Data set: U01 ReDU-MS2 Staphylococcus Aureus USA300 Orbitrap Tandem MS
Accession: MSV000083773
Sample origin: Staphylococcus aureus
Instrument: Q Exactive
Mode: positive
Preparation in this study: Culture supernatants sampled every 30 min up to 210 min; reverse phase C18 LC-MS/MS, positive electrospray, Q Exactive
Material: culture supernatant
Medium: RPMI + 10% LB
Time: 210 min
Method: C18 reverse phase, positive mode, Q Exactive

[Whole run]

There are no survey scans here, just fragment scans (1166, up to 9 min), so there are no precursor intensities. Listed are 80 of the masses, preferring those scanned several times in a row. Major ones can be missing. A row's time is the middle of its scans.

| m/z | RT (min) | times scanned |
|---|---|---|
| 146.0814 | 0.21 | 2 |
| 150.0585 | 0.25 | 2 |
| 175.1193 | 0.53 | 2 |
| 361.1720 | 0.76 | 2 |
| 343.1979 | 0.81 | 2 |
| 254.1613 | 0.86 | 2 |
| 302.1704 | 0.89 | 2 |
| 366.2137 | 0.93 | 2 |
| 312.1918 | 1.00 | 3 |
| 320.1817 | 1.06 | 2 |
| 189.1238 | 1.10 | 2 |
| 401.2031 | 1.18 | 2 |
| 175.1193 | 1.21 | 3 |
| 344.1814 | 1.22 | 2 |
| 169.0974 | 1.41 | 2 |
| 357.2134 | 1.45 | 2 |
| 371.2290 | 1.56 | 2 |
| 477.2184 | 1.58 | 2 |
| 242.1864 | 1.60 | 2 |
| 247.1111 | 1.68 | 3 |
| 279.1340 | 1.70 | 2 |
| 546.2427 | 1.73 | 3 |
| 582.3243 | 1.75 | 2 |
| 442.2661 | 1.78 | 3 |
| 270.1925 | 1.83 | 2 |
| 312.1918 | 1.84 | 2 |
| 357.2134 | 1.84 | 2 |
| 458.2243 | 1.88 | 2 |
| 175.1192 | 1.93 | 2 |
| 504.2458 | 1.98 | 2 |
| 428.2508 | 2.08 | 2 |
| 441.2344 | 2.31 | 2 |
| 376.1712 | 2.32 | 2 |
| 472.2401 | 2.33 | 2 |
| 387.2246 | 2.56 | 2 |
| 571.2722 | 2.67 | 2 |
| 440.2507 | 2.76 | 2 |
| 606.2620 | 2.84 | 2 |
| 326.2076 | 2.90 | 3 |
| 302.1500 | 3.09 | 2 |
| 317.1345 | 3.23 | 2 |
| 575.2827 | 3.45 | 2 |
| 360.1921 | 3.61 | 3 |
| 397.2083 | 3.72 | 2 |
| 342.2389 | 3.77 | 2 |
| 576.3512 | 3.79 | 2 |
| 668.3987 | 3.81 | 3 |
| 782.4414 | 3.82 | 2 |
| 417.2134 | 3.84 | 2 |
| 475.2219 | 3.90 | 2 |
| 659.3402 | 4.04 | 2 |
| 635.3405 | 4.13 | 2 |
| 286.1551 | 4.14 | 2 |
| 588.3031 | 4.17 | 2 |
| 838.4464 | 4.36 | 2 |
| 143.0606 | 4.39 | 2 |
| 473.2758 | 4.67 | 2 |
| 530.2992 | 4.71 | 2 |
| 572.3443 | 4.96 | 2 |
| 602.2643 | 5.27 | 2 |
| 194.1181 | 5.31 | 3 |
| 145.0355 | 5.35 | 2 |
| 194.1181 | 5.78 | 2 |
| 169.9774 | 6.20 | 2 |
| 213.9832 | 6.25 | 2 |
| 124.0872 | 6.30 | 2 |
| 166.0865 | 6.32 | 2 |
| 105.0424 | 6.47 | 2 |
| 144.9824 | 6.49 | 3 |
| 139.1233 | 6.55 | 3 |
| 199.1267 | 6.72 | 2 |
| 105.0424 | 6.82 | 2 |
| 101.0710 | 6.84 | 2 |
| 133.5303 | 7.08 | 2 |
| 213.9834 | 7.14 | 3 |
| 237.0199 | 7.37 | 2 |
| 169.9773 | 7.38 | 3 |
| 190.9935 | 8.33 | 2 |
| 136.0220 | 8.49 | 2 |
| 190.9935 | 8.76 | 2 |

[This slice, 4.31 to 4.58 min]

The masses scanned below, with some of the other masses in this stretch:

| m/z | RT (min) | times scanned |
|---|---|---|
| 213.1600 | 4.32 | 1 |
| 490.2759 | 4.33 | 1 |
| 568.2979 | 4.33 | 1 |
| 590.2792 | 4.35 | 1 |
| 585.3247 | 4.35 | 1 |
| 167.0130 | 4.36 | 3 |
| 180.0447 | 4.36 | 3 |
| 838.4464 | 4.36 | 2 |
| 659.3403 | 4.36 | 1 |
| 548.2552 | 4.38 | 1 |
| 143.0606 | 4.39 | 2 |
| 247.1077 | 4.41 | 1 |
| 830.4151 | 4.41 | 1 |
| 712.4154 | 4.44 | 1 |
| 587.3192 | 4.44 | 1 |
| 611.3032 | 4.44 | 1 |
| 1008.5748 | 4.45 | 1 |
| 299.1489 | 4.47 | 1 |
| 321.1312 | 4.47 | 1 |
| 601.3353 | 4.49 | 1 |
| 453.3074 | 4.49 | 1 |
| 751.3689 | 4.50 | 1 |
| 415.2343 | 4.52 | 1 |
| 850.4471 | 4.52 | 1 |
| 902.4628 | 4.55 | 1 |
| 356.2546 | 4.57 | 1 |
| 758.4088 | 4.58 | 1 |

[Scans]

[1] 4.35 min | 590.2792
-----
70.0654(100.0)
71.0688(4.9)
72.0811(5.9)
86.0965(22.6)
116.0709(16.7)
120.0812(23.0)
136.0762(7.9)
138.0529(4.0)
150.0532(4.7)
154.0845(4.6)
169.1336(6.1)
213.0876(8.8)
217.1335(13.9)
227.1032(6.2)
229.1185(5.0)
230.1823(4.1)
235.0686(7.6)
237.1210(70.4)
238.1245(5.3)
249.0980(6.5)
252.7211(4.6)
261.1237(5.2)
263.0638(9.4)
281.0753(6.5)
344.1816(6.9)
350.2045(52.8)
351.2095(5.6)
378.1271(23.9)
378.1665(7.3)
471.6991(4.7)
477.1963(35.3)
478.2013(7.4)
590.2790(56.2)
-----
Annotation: C26H41N5NaO9+; most likely C26H41N5O9 as [M+Na]+. No structure assigned. Estimated probability 0.98.
Peak formulas, by exact mass: 70.0654 C4H8N+; 72.0811 C4H10N+; 86.0965 C5H12N+; 116.0709 C5H10NO2+; 120.0812 C8H10N+; 136.0762 C8H10NO+; 138.0529 C5H9NNaO2+; 150.0532 C6H9NNaO2+; 154.0845 C6H13NNaO2+; 169.1336 C9H17N2O+; 213.0876 C9H13N2O4+; 217.1335 C13H17N2O+; 227.1032 C10H15N2O4+; 229.1185 C10H17N2O4+; 237.1210 C10H18N2NaO3+; 261.1237 C14H17N2O3+; 263.0638 C10H12N2NaO5+; 281.0753 C10H14N2NaO6+; 344.1816 C15H26N3O6+; 378.1665 C18H24N3O6+; 477.1963 C20H30N4NaO8+; 590.2790 C26H41N5NaO9+ (precursor)

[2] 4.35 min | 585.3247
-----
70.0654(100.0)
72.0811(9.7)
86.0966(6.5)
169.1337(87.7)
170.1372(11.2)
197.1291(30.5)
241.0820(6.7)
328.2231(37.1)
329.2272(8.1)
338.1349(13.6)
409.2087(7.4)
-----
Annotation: Appears at about the same time as scan 1, and together they fit one molecule, C26H41N5O9, as [M+Na]+ there and [M+NH4]+ here. The ion is then C26H45N6O9+.
Peak formulas, by exact mass: 70.0654 C4H8N+; 72.0811 C4H10N+; 86.0966 C5H12N+; 169.1337 C9H17N2O+; 197.1291 C10H17N2O2+; 241.0820 C10H13N2O5+; 328.2231 C16H30N3O4+; 338.1349 C15H20N3O6+; 409.2087 C19H29N4O6+

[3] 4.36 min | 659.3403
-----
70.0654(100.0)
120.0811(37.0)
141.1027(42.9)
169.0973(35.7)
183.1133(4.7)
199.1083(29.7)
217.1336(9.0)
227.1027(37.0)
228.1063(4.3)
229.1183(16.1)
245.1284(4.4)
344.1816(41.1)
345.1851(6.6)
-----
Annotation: C32H47N6O9+; most likely C32H46N6O9 as [M+H]+. No structure assigned. Estimated probability 1.00.
Peak formulas, by exact mass: 70.0654 C4H8N+; 120.0811 C8H10N+; 141.1027 C7H13N2O+; 169.0973 C8H13N2O2+; 183.1133 C9H15N2O2+; 199.1083 C9H15N2O3+; 217.1336 C13H17N2O+; 227.1027 C10H15N2O4+; 229.1183 C10H17N2O4+; 245.1284 C14H17N2O2+; 344.1816 C15H26N3O6+
Chance of each structure for C32H46N6O9 [M+H]+: 24% CC(N)C(=O)N1CCCC1C(=O)NC(Cc1ccccc1)C(=O)N1CCCC1C(=O)NC(CCC(=O)O)C(=O)NC(C(=O)O)C(C)C (in silico); 76% none of these

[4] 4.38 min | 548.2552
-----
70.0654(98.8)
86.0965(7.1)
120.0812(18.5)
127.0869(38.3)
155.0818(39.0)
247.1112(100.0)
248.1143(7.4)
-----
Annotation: Ion formula C26H38N5O6S+; adduct and structure open. Estimated probability 1.00.
Peak formulas, by exact mass: 70.0654 C4H8N+; 86.0965 C5H12N+; 120.0812 C8H10N+; 127.0869 C6H11N2O+; 155.0818 C7H11N2O2+; 247.1112 C10H19N2O3S+

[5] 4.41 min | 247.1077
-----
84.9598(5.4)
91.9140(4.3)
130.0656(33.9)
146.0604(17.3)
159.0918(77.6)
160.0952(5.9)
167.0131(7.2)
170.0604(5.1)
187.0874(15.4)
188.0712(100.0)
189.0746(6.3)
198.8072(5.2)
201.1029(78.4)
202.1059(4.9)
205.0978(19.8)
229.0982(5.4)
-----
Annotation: Putatively N-Acetyltryptophan (C13H14N2O3, [M+H]+): C(c1c[nH]c2ccccc12)C(N=C(C)O)C(=O)O.
Peak formulas, by exact mass: 130.0656 C9H8N+ indolylmethyl (quinolinium); 146.0604 C9H8NO+; 159.0918 C10H11N2+ tryptophan immonium; 170.0604 C11H8NO+; 187.0874 C11H11N2O+; 188.0712 C11H10NO2+ (piece *C(Cc1c[nH]c2ccccc12)C(=O)O); 201.1029 C12H13N2O+; 205.0978 C11H13N2O2+; 229.0982 C13H13N2O2+

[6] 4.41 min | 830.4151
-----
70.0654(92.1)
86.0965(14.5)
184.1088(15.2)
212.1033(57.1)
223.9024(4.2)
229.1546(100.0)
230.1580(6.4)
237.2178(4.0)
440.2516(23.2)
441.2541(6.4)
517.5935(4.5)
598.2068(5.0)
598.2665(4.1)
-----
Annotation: By mass alone: 86.0965 C5H12N+, 70.0654 C4H8N+. Commonly read as 70.0654 (proline immonium), though other structures fit. Formula: undetermined. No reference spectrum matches.

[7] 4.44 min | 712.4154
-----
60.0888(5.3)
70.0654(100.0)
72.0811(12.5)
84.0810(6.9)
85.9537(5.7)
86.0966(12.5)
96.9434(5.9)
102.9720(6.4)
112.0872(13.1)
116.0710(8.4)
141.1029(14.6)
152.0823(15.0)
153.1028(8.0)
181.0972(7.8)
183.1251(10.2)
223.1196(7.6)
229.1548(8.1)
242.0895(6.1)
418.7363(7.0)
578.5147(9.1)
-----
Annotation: By mass alone: 153.1028 C8H13N2O+, 152.0823 C7H10N3O+, 141.1029 C7H13N2O+, 116.0710 C5H10NO2+, 112.0872 C5H10N3+, 86.0966 C5H12N+, 84.0810 C5H10N+, 72.0811 C4H10N+, 70.0654 C4H8N+. Commonly read as 70.0654 (proline immonium), though other structures fit. Formula: undetermined. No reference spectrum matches.

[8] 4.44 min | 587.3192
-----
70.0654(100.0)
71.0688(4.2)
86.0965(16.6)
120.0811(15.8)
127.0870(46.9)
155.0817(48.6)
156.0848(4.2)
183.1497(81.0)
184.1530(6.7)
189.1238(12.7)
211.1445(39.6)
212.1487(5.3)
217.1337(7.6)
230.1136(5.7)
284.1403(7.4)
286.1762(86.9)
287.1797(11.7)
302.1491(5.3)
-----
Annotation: C29H43N6O7+; most likely C29H42N6O7 as [M+H]+. No structure assigned. Estimated probability 0.99.
Peak formulas, by exact mass: 70.0654 C4H8N+; 86.0965 C5H12N+; 120.0811 C8H10N+; 127.0870 C6H11N2O+; 155.0817 C7H11N2O2+; 183.1497 C10H19N2O+; 189.1238 C8H17N2O3+; 211.1445 C11H19N2O2+; 217.1337 C13H17N2O+; 230.1136 C9H16N3O4+; 284.1403 C16H18N3O2+; 286.1762 C13H24N3O4+
Chance of each structure for C29H42N6O7 [M+H]+: 18% CC(C)CC(NC(=O)C1CCCN1C(=O)C(Cc1ccccc1)NC(=O)C1CCCN1C(=O)CN)C(=O)NCC(=O)O (in silico); 82% none of these

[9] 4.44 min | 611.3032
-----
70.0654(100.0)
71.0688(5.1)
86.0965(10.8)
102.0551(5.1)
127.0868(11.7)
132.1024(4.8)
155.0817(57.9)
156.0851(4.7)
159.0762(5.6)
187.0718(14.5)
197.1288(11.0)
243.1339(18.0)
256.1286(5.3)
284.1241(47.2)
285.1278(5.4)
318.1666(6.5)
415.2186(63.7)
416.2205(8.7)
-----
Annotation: By mass alone: 159.0762 C6H11N2O3+, 155.0817 C7H11N2O2+, 127.0868 C6H11N2O+, 102.0551 C4H8NO2+, 86.0965 C5H12N+, 70.0654 C4H8N+. Commonly read as 70.0654 (proline immonium), though other structures fit. Formula: undetermined. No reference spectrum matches.

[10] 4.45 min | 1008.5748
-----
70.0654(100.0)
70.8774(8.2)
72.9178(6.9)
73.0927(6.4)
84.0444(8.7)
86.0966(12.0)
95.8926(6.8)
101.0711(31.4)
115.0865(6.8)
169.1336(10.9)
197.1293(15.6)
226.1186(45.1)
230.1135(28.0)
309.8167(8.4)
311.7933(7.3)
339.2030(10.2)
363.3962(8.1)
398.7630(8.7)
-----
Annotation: Ion formula probably C46H78N11O14+. Estimated probability 0.89.
Peak formulas, by exact mass: 70.0654 C4H8N+; 84.0444 C4H6NO+; 86.0966 C5H12N+; 101.0711 C4H9N2O+; 115.0865 C5H11N2O+; 169.1336 C9H17N2O+; 197.1293 C10H17N2O2+; 226.1186 C10H16N3O3+; 230.1135 C9H16N3O4+

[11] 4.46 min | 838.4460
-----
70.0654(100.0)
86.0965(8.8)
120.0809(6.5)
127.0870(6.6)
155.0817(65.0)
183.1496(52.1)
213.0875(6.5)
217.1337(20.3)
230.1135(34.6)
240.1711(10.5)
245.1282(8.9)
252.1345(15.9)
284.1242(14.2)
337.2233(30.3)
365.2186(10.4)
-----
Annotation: [M+H]+ of C41H59N9O10; a weak lead is CCC(C)C(NC(=O)C1CCCN1C(=O)CNC(=O)C1CCCN1C(=O)C(Cc1ccccc1)NC(=O)C1CCCN1)C(=O)N1CCCC1C(=O)NC(CC(N)=O)C(=O)O or something close to it. Estimated probability 0.51.
Peak formulas, by exact mass: 70.0654 C4H8N+; 86.0965 C5H12N+; 120.0809 C8H10N+; 127.0870 C6H11N2O+; 155.0817 C7H11N2O2+; 183.1496 C10H19N2O+; 213.0875 C9H13N2O4+; 217.1337 C13H17N2O+; 230.1135 C9H16N3O4+; 240.1711 C12H22N3O2+; 245.1282 C14H17N2O2+; 252.1345 C12H18N3O3+; 284.1242 C12H18N3O5+
Chance of each structure for C41H59N9O10 [M+H]+: 42% CCC(C)C(NC(=O)C1CCCN1C(=O)CNC(=O)C1CCCN1C(=O)C(Cc1ccccc1)NC(=O)C1CCCN1)C(=O)N1CCCC1C(=O)NC(CC(N)=O)C(=O)O; 3% CC(C)CC(NC(=O)C1CCCN1C(=O)CNC(=O)C1CCCN1C(=O)C(Cc1ccccc1)NC(=O)C1CCCN1)C(=O)N1CCCC1C(=O)NC(CC(N)=O)C(=O)O (in silico); 55% none of these

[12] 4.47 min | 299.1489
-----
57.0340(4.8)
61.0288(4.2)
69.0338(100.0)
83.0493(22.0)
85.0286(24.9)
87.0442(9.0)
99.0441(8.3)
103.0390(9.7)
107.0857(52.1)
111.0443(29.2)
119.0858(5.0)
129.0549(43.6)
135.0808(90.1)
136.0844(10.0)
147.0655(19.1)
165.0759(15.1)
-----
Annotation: C15H23O6+; most likely C15H22O6 as [M+H]+. No structure assigned. Estimated probability 0.98.
Peak formulas, by exact mass: 57.0340 C3H5O+; 61.0288 C2H5O2+; 69.0338 C4H5O+; 83.0493 C5H7O+; 85.0286 C4H5O2+; 87.0442 C4H7O2+; 99.0441 C5H7O2+; 103.0390 C4H7O3+; 107.0857 C8H11+; 111.0443 C6H7O2+; 119.0858 C9H11+; 129.0549 C6H9O3+; 135.0808 C9H11O+; 147.0655 C6H11O4+; 165.0759 C6H13O5+
Chance of each structure for C15H22O6 [M+H]+: 14% Cc1ccc(C2OCC(O)C(C(O)C(O)CO)O2)cc1C; 11% Cc1ccc(C2OC(CO)C(O)C(C(O)CO)O2)cc1C; 5% Cc1ccc(C2OCC(O)C(C(O)C(O)CO)O2)c(C)c1; 70% none of these

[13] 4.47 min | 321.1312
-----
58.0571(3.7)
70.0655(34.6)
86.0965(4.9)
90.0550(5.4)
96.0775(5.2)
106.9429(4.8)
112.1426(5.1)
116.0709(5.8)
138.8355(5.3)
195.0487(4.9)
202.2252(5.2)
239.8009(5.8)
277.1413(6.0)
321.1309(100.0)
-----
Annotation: Appears at about the same time as scan 12, and the two masses fit one molecule, C15H22O6, as [M+H]+ there and [M+Na]+ here. Going by this scan only: Precursor loses CO2 to 277.1413. By mass alone: 116.0709 C5H10NO2+, 90.0550 C3H8NO2+, 86.0965 C5H12N+, 70.0655 C4H8N+. Commonly read as 70.0655 (proline immonium), though other structures fit. Formula: undetermined. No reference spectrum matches.

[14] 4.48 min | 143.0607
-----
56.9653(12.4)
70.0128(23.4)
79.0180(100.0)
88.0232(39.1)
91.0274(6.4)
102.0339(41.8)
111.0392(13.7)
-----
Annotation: By mass alone: 102.0339 C7H4N+. Formula: undetermined. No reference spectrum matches.

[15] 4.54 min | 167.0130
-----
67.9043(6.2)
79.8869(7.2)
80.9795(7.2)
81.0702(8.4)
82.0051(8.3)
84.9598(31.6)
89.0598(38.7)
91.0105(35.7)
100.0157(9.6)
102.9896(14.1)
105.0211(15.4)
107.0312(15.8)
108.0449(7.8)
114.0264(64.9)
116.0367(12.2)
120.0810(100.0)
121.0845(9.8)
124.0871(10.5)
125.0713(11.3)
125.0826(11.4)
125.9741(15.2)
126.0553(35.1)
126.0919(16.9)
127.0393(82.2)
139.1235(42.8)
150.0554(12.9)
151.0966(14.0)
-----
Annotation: Formula: undetermined. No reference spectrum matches.

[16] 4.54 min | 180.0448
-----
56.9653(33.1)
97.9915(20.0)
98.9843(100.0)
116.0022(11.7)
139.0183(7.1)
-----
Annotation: Probably not a sample metabolite as such: calcium adduct ion, CaC6H10N3O+. Estimated probability 0.73.

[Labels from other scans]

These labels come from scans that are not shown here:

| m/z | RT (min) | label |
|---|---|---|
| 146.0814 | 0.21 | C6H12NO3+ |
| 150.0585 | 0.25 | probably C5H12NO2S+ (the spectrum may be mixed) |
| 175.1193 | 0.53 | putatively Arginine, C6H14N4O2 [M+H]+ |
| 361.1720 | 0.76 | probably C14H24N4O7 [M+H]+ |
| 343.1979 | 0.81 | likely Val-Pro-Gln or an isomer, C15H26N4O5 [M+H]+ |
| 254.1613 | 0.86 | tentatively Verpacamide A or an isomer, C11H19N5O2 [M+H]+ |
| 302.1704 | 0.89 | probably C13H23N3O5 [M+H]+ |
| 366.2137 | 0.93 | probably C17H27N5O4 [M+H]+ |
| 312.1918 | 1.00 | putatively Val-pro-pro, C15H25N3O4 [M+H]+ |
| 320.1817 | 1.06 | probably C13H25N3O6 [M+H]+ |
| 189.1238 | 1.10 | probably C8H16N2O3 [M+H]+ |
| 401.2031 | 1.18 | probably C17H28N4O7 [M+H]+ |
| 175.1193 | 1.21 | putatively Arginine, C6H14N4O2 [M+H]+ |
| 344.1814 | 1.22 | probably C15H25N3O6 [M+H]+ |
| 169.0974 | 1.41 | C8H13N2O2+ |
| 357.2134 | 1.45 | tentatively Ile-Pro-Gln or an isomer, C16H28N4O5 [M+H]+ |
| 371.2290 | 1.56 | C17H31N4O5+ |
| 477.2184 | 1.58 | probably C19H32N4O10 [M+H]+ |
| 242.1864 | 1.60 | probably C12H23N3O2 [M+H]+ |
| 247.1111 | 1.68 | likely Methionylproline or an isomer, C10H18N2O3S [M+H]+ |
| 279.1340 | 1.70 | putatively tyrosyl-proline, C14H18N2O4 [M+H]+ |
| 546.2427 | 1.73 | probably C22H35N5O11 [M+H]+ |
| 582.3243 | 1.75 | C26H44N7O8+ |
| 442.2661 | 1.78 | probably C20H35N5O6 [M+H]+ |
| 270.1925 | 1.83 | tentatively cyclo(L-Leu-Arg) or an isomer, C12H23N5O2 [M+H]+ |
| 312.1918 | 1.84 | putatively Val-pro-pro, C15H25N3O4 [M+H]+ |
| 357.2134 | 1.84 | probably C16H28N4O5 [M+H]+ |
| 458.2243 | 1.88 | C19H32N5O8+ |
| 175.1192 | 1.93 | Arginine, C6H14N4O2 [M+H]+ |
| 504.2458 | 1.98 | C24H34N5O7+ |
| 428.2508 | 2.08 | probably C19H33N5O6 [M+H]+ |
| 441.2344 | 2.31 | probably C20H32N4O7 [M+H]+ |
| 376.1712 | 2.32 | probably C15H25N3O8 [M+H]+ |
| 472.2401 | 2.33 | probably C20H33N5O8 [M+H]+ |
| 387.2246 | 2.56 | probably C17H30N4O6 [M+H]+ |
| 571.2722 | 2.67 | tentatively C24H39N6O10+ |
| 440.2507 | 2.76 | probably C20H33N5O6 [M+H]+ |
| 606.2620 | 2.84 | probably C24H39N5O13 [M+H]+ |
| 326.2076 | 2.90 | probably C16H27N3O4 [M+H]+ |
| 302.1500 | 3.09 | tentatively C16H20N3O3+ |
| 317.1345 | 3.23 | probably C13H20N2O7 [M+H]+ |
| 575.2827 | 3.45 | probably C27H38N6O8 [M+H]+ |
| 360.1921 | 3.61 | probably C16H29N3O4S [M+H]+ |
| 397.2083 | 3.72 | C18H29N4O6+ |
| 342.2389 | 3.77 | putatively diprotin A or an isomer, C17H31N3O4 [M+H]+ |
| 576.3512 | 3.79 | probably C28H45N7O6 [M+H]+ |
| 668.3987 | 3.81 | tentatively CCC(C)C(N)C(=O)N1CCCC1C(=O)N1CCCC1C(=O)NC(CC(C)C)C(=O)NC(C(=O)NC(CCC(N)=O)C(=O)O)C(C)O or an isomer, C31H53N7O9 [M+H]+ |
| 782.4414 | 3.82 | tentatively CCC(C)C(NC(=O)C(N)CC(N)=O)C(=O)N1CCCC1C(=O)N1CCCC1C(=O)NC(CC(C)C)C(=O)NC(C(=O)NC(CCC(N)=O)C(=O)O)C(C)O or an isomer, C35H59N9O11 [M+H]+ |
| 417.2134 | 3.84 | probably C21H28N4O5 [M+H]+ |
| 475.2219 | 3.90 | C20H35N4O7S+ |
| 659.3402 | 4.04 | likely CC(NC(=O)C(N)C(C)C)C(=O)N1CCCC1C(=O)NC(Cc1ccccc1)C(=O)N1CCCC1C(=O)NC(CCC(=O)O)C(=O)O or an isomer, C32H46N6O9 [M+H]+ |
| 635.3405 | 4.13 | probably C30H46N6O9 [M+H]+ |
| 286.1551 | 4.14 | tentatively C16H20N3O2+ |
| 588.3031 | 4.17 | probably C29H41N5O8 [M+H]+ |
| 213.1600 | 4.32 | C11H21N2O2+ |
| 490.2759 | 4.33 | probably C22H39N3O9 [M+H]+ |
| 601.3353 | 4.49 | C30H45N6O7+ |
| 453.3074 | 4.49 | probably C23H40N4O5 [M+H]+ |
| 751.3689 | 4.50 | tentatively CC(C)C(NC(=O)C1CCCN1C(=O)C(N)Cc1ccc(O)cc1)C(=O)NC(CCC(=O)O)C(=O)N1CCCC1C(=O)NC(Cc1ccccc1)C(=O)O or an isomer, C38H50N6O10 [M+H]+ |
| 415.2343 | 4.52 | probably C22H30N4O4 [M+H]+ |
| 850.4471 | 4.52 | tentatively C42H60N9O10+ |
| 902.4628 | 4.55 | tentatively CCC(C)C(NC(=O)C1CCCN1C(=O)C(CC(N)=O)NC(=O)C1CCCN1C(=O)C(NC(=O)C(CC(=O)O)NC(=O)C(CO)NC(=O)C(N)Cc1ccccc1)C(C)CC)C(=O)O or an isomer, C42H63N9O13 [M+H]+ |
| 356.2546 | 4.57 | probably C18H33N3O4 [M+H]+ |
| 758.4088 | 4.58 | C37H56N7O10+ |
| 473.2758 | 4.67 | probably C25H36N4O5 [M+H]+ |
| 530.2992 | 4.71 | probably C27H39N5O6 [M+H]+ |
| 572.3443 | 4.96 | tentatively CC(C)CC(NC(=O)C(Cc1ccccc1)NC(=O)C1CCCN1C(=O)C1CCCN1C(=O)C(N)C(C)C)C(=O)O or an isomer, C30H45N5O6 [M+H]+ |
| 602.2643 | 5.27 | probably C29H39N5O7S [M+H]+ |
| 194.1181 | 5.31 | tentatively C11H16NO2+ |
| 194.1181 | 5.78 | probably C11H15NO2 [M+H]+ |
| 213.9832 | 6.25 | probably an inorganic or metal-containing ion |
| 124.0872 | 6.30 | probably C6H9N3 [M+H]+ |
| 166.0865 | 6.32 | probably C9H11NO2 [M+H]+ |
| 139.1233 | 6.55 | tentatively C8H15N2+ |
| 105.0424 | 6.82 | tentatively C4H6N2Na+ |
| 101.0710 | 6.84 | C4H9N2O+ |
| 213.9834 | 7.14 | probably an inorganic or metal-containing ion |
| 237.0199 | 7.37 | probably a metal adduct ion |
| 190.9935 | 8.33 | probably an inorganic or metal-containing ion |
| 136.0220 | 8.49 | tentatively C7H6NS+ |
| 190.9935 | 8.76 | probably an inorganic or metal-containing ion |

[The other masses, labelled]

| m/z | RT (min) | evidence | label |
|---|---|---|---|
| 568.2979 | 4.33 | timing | probably [M+H]+ of the molecule that gives 590.2792 (C26H41N5O9) |
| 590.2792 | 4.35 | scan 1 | probably C26H41N5O9 [M+Na]+ |
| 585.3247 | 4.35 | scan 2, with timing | probably [M+NH4]+ of the molecule that gives 590.2792 (C26H41N5O9) |
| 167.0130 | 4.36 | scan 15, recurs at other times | not assigned (perhaps background, or a peak's tail) |
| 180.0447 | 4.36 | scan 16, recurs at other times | probably a calcium adduct ion (perhaps background, or a peak's tail) |
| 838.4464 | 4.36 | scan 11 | tentatively CCC(C)C(NC(=O)C1CCCN1C(=O)CNC(=O)C1CCCN1C(=O)C(Cc1ccccc1)NC(=O)C1CCCN1)C(=O)N1CCCC1C(=O)NC(CC(N)=O)C(=O)O or an isomer, C41H59N9O10 [M+H]+ |
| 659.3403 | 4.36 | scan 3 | probably C32H46N6O9 [M+H]+ |
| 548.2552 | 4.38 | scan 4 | C26H38N5O6S+ |
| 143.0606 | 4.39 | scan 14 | not assigned |
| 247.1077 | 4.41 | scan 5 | putatively N-Acetyltryptophan, C13H14N2O3 [M+H]+ |
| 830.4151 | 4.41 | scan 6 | not assigned |
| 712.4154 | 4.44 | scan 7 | not assigned |
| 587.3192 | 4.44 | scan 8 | probably C29H42N6O7 [M+H]+ |
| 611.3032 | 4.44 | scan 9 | not assigned |
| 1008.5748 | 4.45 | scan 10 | tentatively C46H78N11O14+ |
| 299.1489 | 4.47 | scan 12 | probably C15H22O6 [M+H]+ |
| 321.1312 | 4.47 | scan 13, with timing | probably [M+Na]+ of the molecule that gives 299.1489 (C15H22O6) |
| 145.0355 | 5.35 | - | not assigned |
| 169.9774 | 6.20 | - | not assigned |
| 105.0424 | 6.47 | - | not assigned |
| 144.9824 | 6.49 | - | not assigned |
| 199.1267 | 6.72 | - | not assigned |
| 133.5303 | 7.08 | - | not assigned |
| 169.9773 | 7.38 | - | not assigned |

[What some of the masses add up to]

- At 4.35 min, 3 masses probably come from one molecule, C26H41N5O9: 590.2792 [M+Na]+, 568.2979 [M+H]+ and 585.3247 [M+NH4]+.
- At 4.47 min, 2 masses probably come from one molecule, C15H22O6: 299.1489 [M+H]+ and 321.1312 [M+Na]+.